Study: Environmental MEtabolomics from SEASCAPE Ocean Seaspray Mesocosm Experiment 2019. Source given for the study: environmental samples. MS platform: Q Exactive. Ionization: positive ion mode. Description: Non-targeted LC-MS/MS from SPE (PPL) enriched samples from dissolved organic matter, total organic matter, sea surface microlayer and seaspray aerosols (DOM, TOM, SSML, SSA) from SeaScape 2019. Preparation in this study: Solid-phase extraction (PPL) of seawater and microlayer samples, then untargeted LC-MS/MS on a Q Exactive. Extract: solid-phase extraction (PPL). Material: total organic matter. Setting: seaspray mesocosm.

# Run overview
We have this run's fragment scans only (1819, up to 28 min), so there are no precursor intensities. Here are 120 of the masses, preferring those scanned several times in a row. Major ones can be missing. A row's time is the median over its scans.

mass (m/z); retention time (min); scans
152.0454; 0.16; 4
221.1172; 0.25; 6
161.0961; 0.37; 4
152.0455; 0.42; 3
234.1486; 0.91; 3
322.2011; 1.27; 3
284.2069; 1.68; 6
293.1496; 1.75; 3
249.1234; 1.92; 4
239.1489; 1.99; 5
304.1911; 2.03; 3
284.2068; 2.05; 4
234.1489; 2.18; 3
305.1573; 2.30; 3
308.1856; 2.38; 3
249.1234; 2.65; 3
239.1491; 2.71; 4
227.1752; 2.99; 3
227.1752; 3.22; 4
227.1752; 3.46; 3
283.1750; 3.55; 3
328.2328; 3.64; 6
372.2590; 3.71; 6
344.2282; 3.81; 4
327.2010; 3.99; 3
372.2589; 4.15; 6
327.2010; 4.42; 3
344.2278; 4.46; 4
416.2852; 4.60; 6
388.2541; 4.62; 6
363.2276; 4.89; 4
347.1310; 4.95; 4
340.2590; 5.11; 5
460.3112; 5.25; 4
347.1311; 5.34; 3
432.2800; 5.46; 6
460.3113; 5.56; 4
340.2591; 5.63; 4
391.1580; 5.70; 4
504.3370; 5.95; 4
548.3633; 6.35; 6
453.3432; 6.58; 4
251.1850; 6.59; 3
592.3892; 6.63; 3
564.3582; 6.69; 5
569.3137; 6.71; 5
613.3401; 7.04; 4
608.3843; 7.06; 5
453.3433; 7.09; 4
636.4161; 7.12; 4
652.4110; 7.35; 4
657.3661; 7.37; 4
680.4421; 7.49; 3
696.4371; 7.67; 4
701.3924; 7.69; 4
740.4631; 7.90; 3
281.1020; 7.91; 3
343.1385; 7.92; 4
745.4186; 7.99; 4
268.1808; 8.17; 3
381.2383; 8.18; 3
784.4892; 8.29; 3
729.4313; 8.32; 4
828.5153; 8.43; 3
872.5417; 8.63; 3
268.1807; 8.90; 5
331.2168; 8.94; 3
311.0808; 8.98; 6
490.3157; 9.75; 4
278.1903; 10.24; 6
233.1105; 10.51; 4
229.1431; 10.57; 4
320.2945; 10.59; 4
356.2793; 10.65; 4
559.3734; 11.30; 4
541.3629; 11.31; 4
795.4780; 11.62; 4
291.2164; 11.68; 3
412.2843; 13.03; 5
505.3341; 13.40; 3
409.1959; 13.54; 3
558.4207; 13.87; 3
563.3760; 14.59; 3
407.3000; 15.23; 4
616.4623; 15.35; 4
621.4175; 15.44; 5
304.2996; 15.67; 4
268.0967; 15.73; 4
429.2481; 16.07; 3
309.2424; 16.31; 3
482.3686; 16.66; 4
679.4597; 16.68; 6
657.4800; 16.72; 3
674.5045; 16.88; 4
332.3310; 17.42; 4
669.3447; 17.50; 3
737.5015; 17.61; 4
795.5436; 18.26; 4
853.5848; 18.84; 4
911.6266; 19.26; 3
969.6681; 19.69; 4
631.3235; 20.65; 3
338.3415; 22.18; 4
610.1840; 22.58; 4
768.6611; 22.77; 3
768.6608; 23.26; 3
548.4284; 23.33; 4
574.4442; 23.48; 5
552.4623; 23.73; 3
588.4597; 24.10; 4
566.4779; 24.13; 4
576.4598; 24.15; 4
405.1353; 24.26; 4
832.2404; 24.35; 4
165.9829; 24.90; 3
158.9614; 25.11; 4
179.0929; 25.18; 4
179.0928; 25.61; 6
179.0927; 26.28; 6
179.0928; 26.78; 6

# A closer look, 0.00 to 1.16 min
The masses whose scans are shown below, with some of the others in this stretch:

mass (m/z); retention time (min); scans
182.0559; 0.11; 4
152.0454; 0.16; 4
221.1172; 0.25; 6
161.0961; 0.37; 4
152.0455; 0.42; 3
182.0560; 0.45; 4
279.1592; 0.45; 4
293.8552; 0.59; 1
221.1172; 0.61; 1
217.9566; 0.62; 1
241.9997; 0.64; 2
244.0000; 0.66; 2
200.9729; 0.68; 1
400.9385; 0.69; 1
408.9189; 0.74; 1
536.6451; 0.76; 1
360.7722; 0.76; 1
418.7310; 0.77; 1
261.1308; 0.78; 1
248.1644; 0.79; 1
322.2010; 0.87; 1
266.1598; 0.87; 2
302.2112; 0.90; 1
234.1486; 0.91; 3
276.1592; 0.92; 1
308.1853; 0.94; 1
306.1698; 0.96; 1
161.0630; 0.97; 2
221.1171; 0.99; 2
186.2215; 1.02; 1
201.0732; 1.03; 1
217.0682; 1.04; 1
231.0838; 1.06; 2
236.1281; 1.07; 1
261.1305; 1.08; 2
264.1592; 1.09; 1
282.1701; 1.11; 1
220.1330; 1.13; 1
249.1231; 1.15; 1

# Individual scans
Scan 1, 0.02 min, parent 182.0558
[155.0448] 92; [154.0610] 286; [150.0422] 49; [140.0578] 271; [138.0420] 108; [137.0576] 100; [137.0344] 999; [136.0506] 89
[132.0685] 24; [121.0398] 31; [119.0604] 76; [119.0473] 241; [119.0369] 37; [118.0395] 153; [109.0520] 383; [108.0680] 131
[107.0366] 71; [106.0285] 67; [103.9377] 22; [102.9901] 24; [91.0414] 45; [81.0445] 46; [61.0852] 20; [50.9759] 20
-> Likely formula C7H7N3O3 ([M+H]+, ion C7H8N3O3+). Class: Benzene and substituted derivatives.
Ranked candidates for C7H7N3O3 [M+H]+:
- N-(4-nitroanilino)formamide, O=CNNc1ccc([N+](=O)[O-])cc1, p=0.05
- N-(2-nitroanilino)formamide, O=CNNc1ccccc1[N+](=O)[O-], p=0.05
- other, p=0.90

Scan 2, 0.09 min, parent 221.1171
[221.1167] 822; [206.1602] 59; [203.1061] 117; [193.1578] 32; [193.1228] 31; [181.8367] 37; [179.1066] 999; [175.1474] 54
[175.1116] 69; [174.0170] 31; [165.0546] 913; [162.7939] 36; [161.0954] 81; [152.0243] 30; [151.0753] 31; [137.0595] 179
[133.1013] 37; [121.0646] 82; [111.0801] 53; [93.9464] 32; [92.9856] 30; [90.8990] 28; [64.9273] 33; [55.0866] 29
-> Ion formula C13H17O3+; adduct and structure open.

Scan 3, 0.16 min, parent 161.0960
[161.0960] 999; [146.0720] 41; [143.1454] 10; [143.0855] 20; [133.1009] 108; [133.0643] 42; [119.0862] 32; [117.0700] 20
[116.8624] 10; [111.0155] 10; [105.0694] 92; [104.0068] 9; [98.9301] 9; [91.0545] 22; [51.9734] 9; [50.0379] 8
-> Ion formula C11H13O+; adduct and structure open.

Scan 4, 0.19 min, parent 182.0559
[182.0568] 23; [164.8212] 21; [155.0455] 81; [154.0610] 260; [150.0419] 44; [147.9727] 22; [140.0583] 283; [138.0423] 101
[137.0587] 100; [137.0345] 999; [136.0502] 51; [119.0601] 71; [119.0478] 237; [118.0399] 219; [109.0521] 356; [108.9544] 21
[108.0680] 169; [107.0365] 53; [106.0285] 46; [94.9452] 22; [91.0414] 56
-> Likely formula C7H7N3O3 ([M+H]+, ion C7H8N3O3+). Class: Benzene and substituted derivatives.
Ranked candidates for C7H7N3O3 [M+H]+:
- N-(4-nitroanilino)formamide, O=CNNc1ccc([N+](=O)[O-])cc1, p=0.05
- N-(2-nitroanilino)formamide, O=CNNc1ccccc1[N+](=O)[O-], p=0.05
- other, p=0.90

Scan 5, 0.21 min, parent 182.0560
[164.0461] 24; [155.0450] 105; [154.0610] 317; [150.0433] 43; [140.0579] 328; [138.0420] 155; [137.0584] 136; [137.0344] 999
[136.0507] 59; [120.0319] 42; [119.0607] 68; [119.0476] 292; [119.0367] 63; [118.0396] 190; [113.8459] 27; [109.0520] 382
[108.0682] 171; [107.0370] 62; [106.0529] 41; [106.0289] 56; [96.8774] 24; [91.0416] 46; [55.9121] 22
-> Likely formula C7H7N3O3 ([M+H]+, ion C7H8N3O3+). Class: Benzene and substituted derivatives.
Ranked candidates for C7H7N3O3 [M+H]+:
- N-(4-nitroanilino)formamide, O=CNNc1ccc([N+](=O)[O-])cc1, p=0.05
- N-(2-nitroanilino)formamide, O=CNNc1ccccc1[N+](=O)[O-], p=0.05
- other, p=0.90

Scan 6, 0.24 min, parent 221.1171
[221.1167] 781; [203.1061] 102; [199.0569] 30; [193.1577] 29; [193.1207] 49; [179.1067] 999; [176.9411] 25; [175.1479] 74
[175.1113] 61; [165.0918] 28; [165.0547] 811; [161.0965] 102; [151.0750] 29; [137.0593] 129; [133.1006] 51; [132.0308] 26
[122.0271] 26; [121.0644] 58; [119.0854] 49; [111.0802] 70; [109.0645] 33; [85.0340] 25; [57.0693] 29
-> Ion formula C13H17O3+; adduct and structure open.

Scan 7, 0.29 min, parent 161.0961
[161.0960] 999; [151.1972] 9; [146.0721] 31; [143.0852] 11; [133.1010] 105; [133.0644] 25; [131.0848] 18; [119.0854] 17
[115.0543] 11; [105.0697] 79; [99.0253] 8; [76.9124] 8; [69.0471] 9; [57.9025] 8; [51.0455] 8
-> Ion formula C11H13O+; adduct and structure open.

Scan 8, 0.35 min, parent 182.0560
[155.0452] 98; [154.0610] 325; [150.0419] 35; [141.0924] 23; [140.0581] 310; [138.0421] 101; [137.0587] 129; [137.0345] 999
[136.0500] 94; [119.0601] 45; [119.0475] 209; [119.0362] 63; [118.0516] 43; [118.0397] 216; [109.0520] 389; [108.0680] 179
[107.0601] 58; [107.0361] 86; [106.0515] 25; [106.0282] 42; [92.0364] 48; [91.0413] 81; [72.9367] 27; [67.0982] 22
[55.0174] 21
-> Likely formula C7H7N3O3 ([M+H]+, ion C7H8N3O3+). Class: Benzene and substituted derivatives.
Ranked candidates for C7H7N3O3 [M+H]+:
- N-(4-nitroanilino)formamide, O=CNNc1ccc([N+](=O)[O-])cc1, p=0.05
- N-(2-nitroanilino)formamide, O=CNNc1ccccc1[N+](=O)[O-], p=0.05
- other, p=0.90

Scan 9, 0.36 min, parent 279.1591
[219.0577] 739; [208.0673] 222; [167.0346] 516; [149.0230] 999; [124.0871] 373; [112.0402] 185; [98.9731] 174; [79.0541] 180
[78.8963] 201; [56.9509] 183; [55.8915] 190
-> Likely formula C16H22O4 ([M+H]+, ion C16H23O4+). Class: Benzene and substituted derivatives.

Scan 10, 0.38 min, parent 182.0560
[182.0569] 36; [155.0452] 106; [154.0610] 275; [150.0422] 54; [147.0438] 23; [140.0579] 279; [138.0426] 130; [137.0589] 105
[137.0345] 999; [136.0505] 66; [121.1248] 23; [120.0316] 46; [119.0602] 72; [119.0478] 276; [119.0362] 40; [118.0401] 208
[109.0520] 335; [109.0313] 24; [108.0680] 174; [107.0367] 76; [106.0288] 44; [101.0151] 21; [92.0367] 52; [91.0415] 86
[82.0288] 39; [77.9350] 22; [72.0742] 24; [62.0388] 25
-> Likely formula C7H7N3O3 ([M+H]+, ion C7H8N3O3+). Class: Benzene and substituted derivatives.
Ranked candidates for C7H7N3O3 [M+H]+:
- N-(4-nitroanilino)formamide, O=CNNc1ccc([N+](=O)[O-])cc1, p=0.05
- N-(2-nitroanilino)formamide, O=CNNc1ccccc1[N+](=O)[O-], p=0.05
- other, p=0.90

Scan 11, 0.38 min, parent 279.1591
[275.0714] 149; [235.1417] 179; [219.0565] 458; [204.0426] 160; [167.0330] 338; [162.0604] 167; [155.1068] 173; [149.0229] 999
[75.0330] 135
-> Likely formula C16H22O4 ([M+H]+, ion C16H23O4+). Class: Benzene and substituted derivatives.

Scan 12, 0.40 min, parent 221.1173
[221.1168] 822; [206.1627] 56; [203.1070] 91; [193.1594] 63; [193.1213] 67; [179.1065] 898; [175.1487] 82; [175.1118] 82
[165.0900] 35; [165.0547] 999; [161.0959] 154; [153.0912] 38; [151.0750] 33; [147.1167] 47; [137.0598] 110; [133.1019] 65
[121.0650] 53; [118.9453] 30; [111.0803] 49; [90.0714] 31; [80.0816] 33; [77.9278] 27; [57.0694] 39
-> Ion formula C13H17O3+; adduct and structure open.

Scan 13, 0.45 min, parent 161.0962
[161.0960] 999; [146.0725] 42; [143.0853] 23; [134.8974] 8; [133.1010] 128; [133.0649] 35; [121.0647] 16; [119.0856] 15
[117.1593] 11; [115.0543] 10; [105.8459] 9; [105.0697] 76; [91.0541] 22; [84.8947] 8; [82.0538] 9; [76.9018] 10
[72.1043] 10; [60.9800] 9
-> Ion formula C11H13O+; adduct and structure open.

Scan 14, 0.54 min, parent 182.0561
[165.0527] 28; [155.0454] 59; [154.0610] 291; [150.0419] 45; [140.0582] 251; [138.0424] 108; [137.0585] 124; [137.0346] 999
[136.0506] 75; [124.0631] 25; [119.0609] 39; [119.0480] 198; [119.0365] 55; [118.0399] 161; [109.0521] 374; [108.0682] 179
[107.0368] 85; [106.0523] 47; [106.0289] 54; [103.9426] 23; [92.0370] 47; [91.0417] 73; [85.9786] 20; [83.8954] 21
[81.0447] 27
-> Likely formula C7H7N3O3 ([M+H]+, ion C7H8N3O3+). Class: Benzene and substituted derivatives.
Ranked candidates for C7H7N3O3 [M+H]+:
- N-(4-nitroanilino)formamide, O=CNNc1ccc([N+](=O)[O-])cc1, p=0.05
- N-(2-nitroanilino)formamide, O=CNNc1ccccc1[N+](=O)[O-], p=0.05
- other, p=0.90

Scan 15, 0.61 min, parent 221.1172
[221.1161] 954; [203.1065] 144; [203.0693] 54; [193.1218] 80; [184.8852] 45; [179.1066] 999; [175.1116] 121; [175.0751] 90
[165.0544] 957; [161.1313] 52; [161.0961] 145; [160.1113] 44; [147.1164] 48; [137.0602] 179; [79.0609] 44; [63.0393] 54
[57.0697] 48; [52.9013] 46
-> Ion formula C13H17O3+; adduct and structure open.

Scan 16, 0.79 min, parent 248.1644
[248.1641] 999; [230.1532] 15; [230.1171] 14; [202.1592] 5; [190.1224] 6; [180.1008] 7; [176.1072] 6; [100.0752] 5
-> Ion formula C15H22NO2+; adduct and structure open.

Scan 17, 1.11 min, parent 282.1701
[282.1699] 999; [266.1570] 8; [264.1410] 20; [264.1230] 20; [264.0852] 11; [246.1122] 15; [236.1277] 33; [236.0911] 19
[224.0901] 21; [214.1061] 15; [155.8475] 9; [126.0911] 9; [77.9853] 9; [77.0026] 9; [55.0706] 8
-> Losses from the precursor: C2H6O to 236.1277. Tentative composition C15H24NO4+.

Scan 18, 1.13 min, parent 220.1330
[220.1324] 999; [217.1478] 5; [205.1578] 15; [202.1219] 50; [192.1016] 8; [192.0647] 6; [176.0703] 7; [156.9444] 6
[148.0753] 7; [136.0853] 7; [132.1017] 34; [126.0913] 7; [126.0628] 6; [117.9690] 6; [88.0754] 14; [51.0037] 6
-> Ion formula C13H18NO2+; adduct and structure open.

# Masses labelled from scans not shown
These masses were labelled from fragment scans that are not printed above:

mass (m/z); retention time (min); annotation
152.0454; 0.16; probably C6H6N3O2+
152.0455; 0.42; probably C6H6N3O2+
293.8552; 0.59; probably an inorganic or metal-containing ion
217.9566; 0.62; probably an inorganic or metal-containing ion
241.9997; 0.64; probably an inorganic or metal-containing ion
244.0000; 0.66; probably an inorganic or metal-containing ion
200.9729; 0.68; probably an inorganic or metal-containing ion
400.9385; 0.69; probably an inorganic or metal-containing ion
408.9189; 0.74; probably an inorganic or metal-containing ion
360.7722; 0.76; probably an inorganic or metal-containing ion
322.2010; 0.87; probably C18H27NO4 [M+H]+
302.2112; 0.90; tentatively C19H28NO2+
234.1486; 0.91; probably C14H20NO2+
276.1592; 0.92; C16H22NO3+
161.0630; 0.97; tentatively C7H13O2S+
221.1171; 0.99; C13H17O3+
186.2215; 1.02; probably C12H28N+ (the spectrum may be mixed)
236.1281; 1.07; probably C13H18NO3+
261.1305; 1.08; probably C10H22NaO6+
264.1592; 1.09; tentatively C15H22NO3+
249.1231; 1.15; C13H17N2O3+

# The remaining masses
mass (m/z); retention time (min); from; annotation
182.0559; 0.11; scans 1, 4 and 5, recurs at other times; probably C7H7N3O3 [M+H]+ (perhaps background, or a peak's tail)
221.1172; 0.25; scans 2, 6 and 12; C13H17O3+
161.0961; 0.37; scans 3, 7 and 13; C11H13O+
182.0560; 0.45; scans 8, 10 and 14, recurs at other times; probably C7H7N3O3 [M+H]+ (perhaps background, or a peak's tail)
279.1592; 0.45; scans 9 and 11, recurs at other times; probably C16H22O4 [M+H]+ (perhaps background, or a peak's tail)
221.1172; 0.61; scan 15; C13H17O3+
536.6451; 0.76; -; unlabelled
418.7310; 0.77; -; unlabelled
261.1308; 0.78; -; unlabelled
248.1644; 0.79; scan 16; C15H22NO2+
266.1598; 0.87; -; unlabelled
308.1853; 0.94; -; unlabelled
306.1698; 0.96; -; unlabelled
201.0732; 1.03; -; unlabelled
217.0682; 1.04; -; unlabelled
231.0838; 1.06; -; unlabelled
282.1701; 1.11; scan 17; tentatively C15H24NO4+
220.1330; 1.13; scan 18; C13H18NO2+